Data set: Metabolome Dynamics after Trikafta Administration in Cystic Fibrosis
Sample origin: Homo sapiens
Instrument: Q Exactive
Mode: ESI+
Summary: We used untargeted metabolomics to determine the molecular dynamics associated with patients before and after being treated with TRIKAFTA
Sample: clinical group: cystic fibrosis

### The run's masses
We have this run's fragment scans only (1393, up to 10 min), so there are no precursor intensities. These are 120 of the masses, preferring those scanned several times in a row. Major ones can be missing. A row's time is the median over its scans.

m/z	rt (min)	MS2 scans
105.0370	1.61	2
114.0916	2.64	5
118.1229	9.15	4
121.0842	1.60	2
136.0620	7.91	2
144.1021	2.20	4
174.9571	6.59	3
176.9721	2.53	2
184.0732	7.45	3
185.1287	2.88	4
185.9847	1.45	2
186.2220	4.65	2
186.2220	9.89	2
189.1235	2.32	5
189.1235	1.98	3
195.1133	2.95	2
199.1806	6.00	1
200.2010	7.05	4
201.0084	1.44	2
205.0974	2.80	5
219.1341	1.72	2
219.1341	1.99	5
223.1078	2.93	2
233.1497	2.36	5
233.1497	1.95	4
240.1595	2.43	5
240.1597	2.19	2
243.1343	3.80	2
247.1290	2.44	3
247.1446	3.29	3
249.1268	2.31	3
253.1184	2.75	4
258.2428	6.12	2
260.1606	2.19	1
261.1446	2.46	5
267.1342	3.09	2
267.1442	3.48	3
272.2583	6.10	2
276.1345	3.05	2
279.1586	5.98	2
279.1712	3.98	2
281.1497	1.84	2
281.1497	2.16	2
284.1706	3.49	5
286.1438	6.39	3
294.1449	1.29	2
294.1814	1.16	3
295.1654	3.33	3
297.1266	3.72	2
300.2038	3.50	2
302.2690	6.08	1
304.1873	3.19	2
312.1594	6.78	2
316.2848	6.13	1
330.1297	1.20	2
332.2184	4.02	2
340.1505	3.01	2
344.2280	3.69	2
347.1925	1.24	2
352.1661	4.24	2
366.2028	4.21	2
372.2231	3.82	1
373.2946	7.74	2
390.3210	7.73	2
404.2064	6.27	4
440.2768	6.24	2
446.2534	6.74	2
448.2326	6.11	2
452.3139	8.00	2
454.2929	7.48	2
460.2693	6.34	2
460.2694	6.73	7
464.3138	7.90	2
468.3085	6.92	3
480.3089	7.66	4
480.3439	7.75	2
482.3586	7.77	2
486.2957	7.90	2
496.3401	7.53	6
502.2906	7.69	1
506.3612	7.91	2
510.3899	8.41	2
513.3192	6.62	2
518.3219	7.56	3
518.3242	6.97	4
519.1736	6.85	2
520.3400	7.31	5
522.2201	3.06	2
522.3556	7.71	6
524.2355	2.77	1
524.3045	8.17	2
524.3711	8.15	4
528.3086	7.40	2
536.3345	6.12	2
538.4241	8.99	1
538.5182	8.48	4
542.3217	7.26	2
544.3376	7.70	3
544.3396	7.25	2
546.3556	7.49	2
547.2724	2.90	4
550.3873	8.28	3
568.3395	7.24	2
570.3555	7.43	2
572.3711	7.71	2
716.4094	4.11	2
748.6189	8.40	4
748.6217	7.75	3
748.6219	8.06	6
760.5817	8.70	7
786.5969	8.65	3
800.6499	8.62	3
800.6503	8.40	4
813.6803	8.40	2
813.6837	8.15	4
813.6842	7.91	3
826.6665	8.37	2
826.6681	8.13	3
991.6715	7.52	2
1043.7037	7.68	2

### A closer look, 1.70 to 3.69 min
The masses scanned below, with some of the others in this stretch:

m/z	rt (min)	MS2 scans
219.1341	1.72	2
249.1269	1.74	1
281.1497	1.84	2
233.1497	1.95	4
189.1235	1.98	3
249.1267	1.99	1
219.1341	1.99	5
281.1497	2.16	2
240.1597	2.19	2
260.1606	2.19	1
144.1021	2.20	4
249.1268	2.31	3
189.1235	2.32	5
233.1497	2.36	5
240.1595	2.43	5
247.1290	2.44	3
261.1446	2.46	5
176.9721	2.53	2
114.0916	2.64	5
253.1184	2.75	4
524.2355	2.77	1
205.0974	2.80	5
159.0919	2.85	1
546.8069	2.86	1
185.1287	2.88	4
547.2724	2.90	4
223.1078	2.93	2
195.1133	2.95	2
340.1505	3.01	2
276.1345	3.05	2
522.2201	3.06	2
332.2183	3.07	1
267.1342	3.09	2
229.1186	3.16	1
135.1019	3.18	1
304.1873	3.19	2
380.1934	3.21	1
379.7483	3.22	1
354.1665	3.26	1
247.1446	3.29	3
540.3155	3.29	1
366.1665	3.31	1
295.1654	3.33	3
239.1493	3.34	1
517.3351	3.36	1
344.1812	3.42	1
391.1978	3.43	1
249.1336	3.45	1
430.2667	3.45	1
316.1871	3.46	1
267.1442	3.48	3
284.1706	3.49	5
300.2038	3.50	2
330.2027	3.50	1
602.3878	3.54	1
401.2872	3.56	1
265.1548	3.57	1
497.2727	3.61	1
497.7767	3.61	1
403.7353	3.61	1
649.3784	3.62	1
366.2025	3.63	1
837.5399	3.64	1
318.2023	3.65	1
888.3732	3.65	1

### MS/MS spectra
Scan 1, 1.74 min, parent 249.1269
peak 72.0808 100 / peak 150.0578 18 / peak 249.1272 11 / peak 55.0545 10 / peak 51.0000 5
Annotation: Peaks explained: 150.0578 C5H12NO2S+, 72.0808 C4H10N+, 55.0545 C4H7+. Likely CSCCC(NC(=O)C(N)C(C)C)C(=O)O or a close isomer (C10H20N2O3S, [M+H]+). Likely class: Carboxylic acids and derivatives.

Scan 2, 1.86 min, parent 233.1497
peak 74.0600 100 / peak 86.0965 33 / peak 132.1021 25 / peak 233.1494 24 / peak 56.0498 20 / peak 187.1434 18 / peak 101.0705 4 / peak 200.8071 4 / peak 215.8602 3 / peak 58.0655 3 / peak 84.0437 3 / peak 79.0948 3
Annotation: Neutral losses: CH2O2 to 187.1434. Fragments: 187.1434 C9H19N2O2+, 132.1021 C6H14NO2+, 101.0705 C4H9N2O+, 86.0965 C5H12N+, 74.0600 C3H8NO+, 56.0498 C3H6N+. Ion C10H21N2O4+, likely [M+H]+ of C10H20N2O4; structure open. Likely class: Carboxylic acids and derivatives.

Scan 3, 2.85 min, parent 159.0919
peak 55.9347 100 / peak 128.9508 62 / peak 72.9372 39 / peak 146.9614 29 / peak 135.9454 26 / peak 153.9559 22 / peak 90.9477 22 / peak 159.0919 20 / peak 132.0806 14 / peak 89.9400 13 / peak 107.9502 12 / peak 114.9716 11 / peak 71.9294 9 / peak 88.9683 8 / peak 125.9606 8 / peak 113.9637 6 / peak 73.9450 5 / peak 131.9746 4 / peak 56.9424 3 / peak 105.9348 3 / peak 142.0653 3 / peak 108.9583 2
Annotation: Reads as inorganic or metal-containing ion.

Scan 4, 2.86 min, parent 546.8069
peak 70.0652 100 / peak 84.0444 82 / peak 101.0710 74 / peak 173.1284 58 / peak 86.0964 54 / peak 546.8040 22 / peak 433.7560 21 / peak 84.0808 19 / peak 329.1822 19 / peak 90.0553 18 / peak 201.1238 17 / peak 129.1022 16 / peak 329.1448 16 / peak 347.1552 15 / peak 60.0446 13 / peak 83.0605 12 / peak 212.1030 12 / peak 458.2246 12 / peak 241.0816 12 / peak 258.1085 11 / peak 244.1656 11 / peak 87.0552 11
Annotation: Low-mass fragments fit 173.1284 C8H17N2O2+, 101.0710 C4H9N2O+, 86.0964 C5H12N+, 84.0444 C4H6NO+, 70.0652 C4H8N+. No confident formula. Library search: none.

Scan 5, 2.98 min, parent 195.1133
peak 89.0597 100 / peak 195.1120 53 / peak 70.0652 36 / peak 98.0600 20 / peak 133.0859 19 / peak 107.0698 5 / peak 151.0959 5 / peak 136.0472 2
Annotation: Fragment formulas: 98.0600 C5H8NO+, 70.0652 C4H8N+. Tentatively O=C1C2CCCN2C(=O)C2CCCN12 or a related isomer (C10H14N2O2, [M+H]+). Likely class: Carboxylic acids and derivatives.

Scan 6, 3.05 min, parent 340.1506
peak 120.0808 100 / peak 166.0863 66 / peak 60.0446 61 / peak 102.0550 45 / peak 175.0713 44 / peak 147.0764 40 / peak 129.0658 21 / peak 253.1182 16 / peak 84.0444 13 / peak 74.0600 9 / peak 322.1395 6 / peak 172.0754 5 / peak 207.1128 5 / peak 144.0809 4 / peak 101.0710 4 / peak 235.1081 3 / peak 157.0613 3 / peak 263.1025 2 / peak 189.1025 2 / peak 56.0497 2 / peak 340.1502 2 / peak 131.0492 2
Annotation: Fragment formulas: 166.0863 C9H12NO2+, 120.0808 C8H10N+, 60.0446 C2H6NO+. Tentatively Ser-Ser-Phe, NC(CO)C(=O)NC(CO)C(=O)NC(Cc1ccccc1)C(=O)O or a related isomer (C15H21N3O6, [M+H]+). Likely class: Polypeptides.

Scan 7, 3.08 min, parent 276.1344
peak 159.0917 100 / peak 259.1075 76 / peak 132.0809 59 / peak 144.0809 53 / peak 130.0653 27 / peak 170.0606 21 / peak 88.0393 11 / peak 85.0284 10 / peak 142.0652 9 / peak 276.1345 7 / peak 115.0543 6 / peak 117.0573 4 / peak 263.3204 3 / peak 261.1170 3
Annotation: Neutral losses: NH3 to 259.1075. Fragments: 259.1075 C14H15N2O3+, 159.0917 C10H11N2+, 144.0809 C10H10N+, 132.0809 C9H10N+. Likely tryptophylalanine, CC(NC(=O)C(N)Cc1c[nH]c2ccccc12)C(=O)O or a close isomer (C14H17N3O3, [M+H]+).

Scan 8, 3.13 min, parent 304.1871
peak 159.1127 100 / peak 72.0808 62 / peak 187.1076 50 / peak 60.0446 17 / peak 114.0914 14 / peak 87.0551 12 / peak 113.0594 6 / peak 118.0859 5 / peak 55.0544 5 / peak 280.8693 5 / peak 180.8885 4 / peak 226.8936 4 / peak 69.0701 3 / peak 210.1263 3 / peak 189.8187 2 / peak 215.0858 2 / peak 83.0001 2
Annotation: Peaks explained: 187.1076 C8H15N2O3+, 159.1127 C7H15N2O2+, 72.0808 C4H10N+, 60.0446 C2H6NO+. Tentatively Ser-Val-Val, CC(C)C(NC(=O)C(NC(=O)C(N)CO)C(C)C)C(=O)O or a related isomer (C13H25N3O5, [M+H]+).

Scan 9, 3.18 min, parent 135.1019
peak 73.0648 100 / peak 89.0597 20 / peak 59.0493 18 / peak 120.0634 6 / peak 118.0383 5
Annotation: Neutral losses: C2H6O to 89.0597. Fragments: 89.0597 C4H9O2+, 73.0648 C4H9O+. [M+H]+ of C6H14O3, probably 2-(2-Ethoxyethoxy)ethanol, CCOCCOCCO.
Chance of each structure for C6H14O3 [M+H]+:
  2-(2-Ethoxyethoxy)ethanol, CCOCCOCCO: 0.80
  something else: 0.20

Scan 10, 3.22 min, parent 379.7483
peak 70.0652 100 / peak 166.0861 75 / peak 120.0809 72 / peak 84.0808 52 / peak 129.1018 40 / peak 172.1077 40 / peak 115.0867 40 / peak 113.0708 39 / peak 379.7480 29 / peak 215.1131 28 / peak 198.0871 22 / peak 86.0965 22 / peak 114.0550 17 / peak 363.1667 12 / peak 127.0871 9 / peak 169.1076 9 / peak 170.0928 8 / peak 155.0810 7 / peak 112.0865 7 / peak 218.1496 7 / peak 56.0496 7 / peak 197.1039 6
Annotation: Low-mass fragments fit 172.1077 C7H14N3O2+, 129.1018 C6H13N2O+, 120.0809 C8H10N+, 84.0808 C5H10N+, 70.0652 C4H8N+. No confident formula. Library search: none.

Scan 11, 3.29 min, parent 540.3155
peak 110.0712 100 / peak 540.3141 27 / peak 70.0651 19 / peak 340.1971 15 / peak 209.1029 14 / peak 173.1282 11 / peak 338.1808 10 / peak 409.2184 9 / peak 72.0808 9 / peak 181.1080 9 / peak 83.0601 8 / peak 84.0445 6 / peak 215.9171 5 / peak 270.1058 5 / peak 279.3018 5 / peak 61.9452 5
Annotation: Low-mass fragments fit 173.1282 C8H17N2O2+, 110.0712 C5H8N3+, 83.0601 C4H7N2+, 72.0808 C4H10N+, 70.0651 C4H8N+. No confident formula. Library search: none.

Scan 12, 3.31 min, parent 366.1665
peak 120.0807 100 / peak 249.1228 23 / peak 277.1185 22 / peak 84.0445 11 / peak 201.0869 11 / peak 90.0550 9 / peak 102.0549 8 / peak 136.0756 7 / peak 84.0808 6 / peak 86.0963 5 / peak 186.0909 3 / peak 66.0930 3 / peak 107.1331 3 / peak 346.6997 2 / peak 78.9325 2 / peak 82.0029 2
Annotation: Peaks explained: 249.1228 C13H17N2O3+, 120.0807 C8H10N+. Ion C17H24N3O6+, likely [M+H]+ of C17H23N3O6; structure open.
Chance of each structure for C17H23N3O6 [M+H]+:
  Phe-Glu-Ala, CC(NC(=O)C(CCC(=O)O)NC(=O)C(N)Cc1ccccc1)C(=O)O: 0.18
  Glu-Phe-Ala, CC(NC(=O)C(Cc1ccccc1)NC(=O)C(N)CCC(=O)O)C(=O)O: 0.06
  something else: 0.76

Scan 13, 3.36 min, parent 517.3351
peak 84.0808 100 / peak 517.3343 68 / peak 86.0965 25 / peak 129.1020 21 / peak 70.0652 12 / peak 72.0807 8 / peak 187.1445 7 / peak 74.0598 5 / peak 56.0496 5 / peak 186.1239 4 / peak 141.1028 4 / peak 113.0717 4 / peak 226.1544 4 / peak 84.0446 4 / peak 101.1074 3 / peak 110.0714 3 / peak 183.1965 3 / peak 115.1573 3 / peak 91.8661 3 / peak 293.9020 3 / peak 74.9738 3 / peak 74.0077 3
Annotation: Best ion formula, uncertain: C23H45N6O7+.

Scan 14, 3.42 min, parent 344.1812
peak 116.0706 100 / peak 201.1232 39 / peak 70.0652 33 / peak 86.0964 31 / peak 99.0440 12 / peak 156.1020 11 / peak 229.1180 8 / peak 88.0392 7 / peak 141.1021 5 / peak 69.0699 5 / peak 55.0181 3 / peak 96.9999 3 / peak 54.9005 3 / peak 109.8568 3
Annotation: Assigned product ions: 201.1232 C9H17N2O3+, 116.0706 C5H10NO2+, 86.0964 C5H12N+, 70.0652 C4H8N+. Tentatively Asp-Ile-Pro, CCC(C)C(NC(=O)C(N)CC(=O)O)C(=O)N1CCCC1C(=O)O or a related isomer (C15H25N3O6, [M+H]+). Likely class: Carboxylic acids and derivatives.

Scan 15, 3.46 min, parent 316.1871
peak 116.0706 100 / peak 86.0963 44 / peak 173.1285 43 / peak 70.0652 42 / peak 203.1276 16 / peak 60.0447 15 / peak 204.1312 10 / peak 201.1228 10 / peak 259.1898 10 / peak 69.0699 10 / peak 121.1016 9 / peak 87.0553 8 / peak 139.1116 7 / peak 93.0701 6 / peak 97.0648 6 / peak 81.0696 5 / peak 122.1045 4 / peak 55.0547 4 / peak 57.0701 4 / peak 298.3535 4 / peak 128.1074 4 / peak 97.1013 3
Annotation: Fragments: 173.1285 C8H17N2O2+, 116.0706 C5H10NO2+, 86.0963 C5H12N+. Ion C14H26N3O5+, likely [M+H]+ of C14H25N3O5; structure open.
Chance of each structure for C14H25N3O5 [M+H]+:
  Ser-Ile-Pro, CCC(C)C(NC(=O)C(N)CO)C(=O)N1CCCC1C(=O)O: 0.05
  Ser-Leu-Pro, CC(C)CC(NC(=O)C(N)CO)C(=O)N1CCCC1C(=O)O: 0.04
  Leu-Ser-Pro, CC(C)CC(N)C(=O)NC(CO)C(=O)N1CCCC1C(=O)O: 0.03
  something else: 0.88

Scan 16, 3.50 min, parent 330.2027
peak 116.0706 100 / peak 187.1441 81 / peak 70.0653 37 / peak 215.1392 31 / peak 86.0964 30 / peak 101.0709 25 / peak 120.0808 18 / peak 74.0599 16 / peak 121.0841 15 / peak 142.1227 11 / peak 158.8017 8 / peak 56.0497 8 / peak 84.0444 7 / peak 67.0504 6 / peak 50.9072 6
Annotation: Assigned product ions: 187.1441 C9H19N2O2+, 116.0706 C5H10NO2+. Ion C15H28N3O5+, likely [M+H]+ of C15H27N3O5; structure open. Likely class: Carboxylic acids and derivatives.
Chance of each structure for C15H27N3O5 [M+H]+:
  Thr-Ile-Pro, CCC(C)C(NC(=O)C(N)C(C)O)C(=O)N1CCCC1C(=O)O: 0.17
  Thr-Leu-Pro, CC(C)CC(NC(=O)C(N)C(C)O)C(=O)N1CCCC1C(=O)O: 0.09
  something else: 0.74

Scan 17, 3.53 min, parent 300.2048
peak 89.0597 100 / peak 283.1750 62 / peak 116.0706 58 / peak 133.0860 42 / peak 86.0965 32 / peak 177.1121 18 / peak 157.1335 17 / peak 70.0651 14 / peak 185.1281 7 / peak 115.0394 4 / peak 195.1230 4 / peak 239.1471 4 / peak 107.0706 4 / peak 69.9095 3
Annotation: Low-mass fragments fit 157.1335 C8H17N2O+, 89.0597 C4H9O2+, 86.0965 C5H12N+, 70.0651 C4H8N+. No confident formula. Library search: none.

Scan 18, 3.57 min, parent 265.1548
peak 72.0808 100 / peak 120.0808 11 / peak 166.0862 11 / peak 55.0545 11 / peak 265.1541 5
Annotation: Peaks explained: 166.0862 C9H12NO2+, 120.0808 C8H10N+, 72.0808 C4H10N+, 55.0545 C4H7+. Likely Valylphenylalanine, CC(C)C(N)C(=O)NC(Cc1ccccc1)C(=O)O or a close isomer (C14H20N2O3, [M+H]+). Likely class: Carboxylic acids and derivatives.

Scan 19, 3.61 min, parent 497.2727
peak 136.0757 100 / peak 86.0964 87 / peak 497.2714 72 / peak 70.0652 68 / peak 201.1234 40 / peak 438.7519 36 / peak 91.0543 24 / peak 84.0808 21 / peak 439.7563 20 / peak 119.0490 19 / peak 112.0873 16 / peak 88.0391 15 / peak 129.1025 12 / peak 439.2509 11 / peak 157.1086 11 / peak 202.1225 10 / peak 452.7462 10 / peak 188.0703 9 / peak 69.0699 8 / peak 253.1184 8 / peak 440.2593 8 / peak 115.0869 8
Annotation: Best ion formula, uncertain: C22H37N6O7+. The call may need more than this one scan.
Chance of each structure for C22H36N6O7 [M+H]+:
  CCC(C)C(NC(=O)C1CCCN1C(=O)CN)C(=O)N1CCCC1C(=O)NC(CC(N)=O)C(=O)O: 0.10
  something else: 0.90

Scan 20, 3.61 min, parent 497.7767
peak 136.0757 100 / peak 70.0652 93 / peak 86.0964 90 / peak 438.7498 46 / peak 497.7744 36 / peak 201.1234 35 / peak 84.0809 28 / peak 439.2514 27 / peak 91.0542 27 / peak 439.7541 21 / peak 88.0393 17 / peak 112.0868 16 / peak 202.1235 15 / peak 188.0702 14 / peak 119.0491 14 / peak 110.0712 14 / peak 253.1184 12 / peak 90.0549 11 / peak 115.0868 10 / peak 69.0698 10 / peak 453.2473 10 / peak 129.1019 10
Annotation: Low-mass fragments fit 136.0757 C8H10NO+, 91.0542 C7H7+, 86.0964 C5H12N+, 84.0809 C5H10N+, 70.0652 C4H8N+. No confident formula. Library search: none.

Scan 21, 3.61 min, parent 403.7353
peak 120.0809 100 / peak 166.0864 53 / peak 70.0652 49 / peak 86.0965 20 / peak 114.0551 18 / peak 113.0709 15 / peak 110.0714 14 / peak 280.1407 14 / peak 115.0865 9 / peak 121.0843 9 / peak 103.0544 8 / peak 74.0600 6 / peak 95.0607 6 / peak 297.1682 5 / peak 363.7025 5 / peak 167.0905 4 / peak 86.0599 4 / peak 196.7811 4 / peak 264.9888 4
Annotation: Low-mass fragments fit 166.0864 C9H12NO2+, 120.0809 C8H10N+, 114.0551 C5H8NO2+, 86.0965 C5H12N+, 70.0652 C4H8N+. No confident formula. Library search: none.

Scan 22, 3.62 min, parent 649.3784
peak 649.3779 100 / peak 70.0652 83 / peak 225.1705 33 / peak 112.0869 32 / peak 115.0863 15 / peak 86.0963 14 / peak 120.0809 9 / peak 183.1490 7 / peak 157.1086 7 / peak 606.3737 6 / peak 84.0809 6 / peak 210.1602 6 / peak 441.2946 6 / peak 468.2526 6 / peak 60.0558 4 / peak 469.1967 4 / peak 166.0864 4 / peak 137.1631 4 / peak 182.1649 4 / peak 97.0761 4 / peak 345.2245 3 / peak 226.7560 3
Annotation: Low-mass fragments fit 120.0809 C8H10N+, 115.0863 C5H11N2O+, 112.0869 C5H10N3+, 86.0963 C5H12N+, 70.0652 C4H8N+. No confident formula. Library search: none.

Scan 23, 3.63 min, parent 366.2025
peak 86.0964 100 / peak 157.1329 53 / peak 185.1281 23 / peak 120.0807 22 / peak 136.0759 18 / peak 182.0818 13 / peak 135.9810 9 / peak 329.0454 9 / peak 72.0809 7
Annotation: Assigned product ions: 185.1281 C9H17N2O2+, 182.0818 C9H12NO3+, 157.1329 C8H17N2O+, 136.0759 C8H10NO+, 120.0807 C8H10N+, 86.0964 C5H12N+. Ion C18H28N3O5+, likely [M+H]+ of C18H27N3O5; structure open.
Chance of each structure for C18H27N3O5 [M+H]+:
  Ile-Ala-Tyr, CCC(C)C(N)C(=O)NC(C)C(=O)NC(Cc1ccc(O)cc1)C(=O)O: 0.17
  Ala-Ile-Tyr, CCC(C)C(NC(=O)C(C)N)C(=O)NC(Cc1ccc(O)cc1)C(=O)O: 0.10
  Leu-Ala-Tyr, CC(C)CC(N)C(=O)NC(C)C(=O)NC(Cc1ccc(O)cc1)C(=O)O: 0.06
  something else: 0.67

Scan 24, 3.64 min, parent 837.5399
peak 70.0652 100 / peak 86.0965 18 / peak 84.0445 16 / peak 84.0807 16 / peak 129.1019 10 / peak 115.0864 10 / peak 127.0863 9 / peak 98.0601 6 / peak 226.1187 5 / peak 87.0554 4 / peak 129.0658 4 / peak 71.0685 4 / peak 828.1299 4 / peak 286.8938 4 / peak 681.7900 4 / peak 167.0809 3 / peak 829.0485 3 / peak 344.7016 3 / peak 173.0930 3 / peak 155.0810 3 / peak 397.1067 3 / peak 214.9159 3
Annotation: Low-mass fragments fit 129.1019 C6H13N2O+, 86.0965 C5H12N+, 84.0807 C5H10N+, 84.0445 C4H6NO+, 70.0652 C4H8N+. No confident formula. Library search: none.

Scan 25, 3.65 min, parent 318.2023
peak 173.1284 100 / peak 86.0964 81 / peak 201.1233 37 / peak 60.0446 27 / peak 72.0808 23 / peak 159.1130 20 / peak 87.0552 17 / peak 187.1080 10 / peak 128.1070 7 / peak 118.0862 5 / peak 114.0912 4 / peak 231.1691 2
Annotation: Fragment formulas: 201.1233 C9H17N2O3+, 173.1284 C8H17N2O2+, 86.0964 C5H12N+, 60.0446 C2H6NO+. Ion C14H28N3O5+, likely [M+H]+ of C14H27N3O5; structure open. Likely class: Carboxylic acids and derivatives.
Chance of each structure for C14H27N3O5 [M+H]+:
  Ser-Val-Ile, CCC(C)C(NC(=O)C(NC(=O)C(N)CO)C(C)C)C(=O)O: 0.20
  Ser-Val-Leu, CC(C)CC(NC(=O)C(NC(=O)C(N)CO)C(C)C)C(=O)O: 0.15
  Ser-Leu-Val, CC(C)CC(NC(=O)C(N)CO)C(=O)NC(C(=O)O)C(C)C: 0.07
  something else: 0.58

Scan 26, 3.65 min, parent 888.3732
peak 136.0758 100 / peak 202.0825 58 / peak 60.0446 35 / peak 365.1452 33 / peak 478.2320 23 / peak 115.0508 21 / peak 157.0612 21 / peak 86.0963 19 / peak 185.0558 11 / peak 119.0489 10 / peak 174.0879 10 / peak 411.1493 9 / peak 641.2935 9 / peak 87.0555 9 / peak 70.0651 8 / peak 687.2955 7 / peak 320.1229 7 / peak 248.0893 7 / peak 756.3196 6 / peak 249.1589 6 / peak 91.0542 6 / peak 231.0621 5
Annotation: Fragment formulas: 202.0825 C7H12N3O4+, 136.0758 C8H10NO+. Ion C39H54N9O15+, likely [M+H]+ of C39H53N9O15; structure open. Likely class: Peptidomimetics.

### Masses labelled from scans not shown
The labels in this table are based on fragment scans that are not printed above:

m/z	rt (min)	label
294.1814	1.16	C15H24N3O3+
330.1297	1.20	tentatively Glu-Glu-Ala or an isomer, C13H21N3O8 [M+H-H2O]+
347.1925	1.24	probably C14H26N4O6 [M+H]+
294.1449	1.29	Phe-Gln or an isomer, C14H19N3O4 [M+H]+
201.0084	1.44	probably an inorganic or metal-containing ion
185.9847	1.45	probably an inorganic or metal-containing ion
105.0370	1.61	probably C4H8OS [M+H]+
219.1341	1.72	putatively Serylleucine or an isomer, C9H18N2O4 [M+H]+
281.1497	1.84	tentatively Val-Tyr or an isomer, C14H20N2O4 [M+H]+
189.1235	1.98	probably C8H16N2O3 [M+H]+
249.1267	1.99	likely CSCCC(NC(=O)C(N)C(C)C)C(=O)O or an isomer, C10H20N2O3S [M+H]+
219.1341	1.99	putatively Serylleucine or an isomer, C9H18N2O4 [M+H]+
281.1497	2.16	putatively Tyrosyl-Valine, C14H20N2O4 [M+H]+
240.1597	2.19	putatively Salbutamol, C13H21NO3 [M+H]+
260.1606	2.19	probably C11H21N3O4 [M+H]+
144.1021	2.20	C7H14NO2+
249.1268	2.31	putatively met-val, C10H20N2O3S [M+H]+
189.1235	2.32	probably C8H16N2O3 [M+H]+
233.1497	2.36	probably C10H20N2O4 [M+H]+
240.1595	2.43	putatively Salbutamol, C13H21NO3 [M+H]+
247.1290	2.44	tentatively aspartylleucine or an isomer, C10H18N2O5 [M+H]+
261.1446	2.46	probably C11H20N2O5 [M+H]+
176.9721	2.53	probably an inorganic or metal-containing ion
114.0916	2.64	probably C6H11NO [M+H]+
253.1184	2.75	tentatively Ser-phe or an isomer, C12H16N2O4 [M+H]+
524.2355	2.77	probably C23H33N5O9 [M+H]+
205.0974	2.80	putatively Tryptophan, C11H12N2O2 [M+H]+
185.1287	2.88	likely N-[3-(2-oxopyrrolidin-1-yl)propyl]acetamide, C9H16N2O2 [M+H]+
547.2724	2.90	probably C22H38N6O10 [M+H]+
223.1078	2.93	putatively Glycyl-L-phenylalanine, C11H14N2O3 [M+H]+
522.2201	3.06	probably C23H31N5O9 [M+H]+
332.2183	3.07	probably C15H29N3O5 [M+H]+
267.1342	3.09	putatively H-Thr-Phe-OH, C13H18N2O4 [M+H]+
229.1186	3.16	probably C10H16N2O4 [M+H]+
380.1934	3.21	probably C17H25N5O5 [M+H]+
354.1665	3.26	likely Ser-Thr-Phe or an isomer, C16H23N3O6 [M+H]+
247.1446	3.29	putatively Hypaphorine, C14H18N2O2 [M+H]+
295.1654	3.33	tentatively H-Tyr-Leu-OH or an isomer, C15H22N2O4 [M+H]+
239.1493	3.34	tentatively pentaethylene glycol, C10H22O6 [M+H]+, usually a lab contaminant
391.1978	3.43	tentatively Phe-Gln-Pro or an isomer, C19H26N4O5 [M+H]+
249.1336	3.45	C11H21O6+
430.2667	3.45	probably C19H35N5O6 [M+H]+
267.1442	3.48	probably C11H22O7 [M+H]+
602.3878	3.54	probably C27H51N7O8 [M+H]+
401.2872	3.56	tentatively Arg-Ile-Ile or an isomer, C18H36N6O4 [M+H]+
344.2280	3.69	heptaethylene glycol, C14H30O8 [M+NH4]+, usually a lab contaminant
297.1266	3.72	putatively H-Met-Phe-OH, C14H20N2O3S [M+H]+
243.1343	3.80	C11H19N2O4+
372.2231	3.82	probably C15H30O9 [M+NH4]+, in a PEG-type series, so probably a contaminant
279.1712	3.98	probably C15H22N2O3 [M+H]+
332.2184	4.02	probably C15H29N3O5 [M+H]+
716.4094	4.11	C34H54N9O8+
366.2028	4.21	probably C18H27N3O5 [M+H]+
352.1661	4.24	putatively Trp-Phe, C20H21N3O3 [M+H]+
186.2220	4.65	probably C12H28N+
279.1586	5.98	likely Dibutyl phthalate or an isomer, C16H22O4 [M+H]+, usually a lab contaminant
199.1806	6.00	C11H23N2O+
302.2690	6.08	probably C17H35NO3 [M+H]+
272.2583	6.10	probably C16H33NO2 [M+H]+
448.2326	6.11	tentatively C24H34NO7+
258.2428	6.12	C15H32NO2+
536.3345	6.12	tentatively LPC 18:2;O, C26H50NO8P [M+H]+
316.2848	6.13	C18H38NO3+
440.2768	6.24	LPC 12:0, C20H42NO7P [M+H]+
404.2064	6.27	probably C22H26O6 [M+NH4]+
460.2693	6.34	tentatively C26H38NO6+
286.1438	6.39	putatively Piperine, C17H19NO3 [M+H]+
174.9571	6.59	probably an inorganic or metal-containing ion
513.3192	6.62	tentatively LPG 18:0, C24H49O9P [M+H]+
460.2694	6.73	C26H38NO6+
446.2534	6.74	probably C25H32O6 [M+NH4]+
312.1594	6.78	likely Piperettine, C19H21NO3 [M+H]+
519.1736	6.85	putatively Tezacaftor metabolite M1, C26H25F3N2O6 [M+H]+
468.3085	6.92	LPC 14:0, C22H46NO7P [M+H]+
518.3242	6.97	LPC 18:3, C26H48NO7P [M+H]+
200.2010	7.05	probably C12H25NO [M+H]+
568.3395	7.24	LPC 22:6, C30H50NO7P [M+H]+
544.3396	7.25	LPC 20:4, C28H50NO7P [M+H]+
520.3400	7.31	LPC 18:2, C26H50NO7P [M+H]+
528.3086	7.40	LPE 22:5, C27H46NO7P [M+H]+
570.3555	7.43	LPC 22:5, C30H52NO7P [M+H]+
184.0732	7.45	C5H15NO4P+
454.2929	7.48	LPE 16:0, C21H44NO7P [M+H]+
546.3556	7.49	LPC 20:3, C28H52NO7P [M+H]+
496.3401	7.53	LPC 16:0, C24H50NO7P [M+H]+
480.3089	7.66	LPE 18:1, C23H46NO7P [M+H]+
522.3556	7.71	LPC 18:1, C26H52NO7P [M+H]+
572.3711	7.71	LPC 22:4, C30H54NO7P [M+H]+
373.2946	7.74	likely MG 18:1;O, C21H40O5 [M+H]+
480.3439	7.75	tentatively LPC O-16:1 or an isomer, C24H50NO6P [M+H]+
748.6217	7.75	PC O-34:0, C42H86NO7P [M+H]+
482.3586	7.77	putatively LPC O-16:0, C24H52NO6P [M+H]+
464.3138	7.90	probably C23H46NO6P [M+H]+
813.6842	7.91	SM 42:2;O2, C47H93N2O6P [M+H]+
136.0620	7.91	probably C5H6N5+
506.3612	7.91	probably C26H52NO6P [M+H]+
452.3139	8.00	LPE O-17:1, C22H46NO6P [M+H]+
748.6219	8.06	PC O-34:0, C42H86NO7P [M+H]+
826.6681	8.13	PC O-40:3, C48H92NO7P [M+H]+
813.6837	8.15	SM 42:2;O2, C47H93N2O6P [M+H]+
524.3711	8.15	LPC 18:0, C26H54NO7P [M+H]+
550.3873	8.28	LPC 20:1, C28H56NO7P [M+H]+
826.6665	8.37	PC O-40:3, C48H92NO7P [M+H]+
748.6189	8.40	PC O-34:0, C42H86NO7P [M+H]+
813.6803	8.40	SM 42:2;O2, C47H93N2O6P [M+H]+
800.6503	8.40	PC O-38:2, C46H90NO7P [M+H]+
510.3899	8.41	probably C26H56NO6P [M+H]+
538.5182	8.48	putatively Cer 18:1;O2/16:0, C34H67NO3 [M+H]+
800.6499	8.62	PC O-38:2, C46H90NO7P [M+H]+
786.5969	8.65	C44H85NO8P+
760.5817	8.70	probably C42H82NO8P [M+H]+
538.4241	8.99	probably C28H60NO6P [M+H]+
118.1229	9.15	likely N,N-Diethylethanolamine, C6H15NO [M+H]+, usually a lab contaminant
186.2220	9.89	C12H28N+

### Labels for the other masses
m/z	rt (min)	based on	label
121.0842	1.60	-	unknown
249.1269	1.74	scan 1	likely CSCCC(NC(=O)C(N)C(C)C)C(=O)O or an isomer, C10H20N2O3S [M+H]+
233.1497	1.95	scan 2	probably C10H20N2O4 [M+H]+
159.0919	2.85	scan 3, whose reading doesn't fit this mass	unknown
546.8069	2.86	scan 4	unknown
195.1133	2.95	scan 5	tentatively O=C1C2CCCN2C(=O)C2CCCN12 or an isomer, C10H14N2O2 [M+H]+
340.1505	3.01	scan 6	tentatively Ser-Ser-Phe or an isomer, C15H21N3O6 [M+H]+
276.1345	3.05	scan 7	likely tryptophylalanine or an isomer, C14H17N3O3 [M+H]+
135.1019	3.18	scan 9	likely 2-(2-Ethoxyethoxy)ethanol, C6H14O3 [M+H]+, usually a lab contaminant
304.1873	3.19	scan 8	tentatively Ser-Val-Val or an isomer, C13H25N3O5 [M+H]+
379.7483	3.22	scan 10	unknown
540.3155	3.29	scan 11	unknown
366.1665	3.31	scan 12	probably C17H23N3O6 [M+H]+
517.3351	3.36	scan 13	tentatively C23H45N6O7+
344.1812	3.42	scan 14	tentatively Asp-Ile-Pro or an isomer, C15H25N3O6 [M+H]+
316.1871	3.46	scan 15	probably C14H25N3O5 [M+H]+
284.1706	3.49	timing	probably [M+NH4]+ of the molecule that gives 267.1442 (C11H22O7)
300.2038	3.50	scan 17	unknown
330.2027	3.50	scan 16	probably C15H27N3O5 [M+H]+
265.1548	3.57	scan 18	likely Valylphenylalanine or an isomer, C14H20N2O3 [M+H]+
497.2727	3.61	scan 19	tentatively C22H37N6O7+
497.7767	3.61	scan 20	unknown
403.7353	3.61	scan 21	unknown
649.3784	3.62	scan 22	unknown
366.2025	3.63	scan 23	probably C18H27N3O5 [M+H]+
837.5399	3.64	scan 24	unknown
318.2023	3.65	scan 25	probably C14H27N3O5 [M+H]+
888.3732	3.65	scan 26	probably C39H53N9O15 [M+H]+
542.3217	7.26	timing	probably [M+Na]+ of the molecule that gives 520.3400 (LPC 18:2)
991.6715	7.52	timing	probably [2M+H]+ of the molecule that gives 496.3401 (LPC 16:0)
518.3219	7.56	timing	probably [M+Na]+ of the molecule that gives 496.3401 (LPC 16:0)
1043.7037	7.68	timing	probably [2M+H]+ of the molecule that gives 522.3556 (LPC 18:1)
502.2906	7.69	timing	probably [M+Na]+ of the molecule that gives 480.3089 (LPE 18:1)
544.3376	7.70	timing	probably [M+Na]+ of the molecule that gives 522.3556 (LPC 18:1)
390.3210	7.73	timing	probably [M+NH4]+ of the molecule that gives 373.2946 (likely MG 18:1;O)
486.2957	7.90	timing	probably [M+Na]+ of the molecule that gives 464.3138 (C23H46NO6P)
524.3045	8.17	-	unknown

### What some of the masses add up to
- At 3.48 min, 2 masses probably come from one molecule, C11H22O7: 267.1442 [M+H]+ and 284.1706 [M+NH4]+.
- At 7.31 min, 2 masses probably come from one molecule, LPC 18:2 (C26H50NO7P): 520.3400 [M+H]+ and 542.3217 [M+Na]+.
- At 7.53 min, 3 masses probably come from one molecule, LPC 16:0 (C24H50NO7P): 496.3401 [M+H]+, 518.3219 [M+Na]+ and 991.6715 [2M+H]+.
- At 7.66 min, 2 masses probably come from one molecule, LPE 18:1 (C23H46NO7P): 480.3089 [M+H]+ and 502.2906 [M+Na]+.
- At 7.71 min, 3 masses probably come from one molecule, LPC 18:1 (C26H52NO7P): 522.3556 [M+H]+, 544.3376 [M+Na]+ and 1043.7037 [2M+H]+.
- At 7.74 min, 2 masses probably come from one molecule, likely MG 18:1;O (C21H40O5): 373.2946 [M+H]+ and 390.3210 [M+NH4]+.
- At 7.90 min, 2 masses probably come from one molecule, C23H46NO6P: 464.3138 [M+H]+ and 486.2957 [M+Na]+.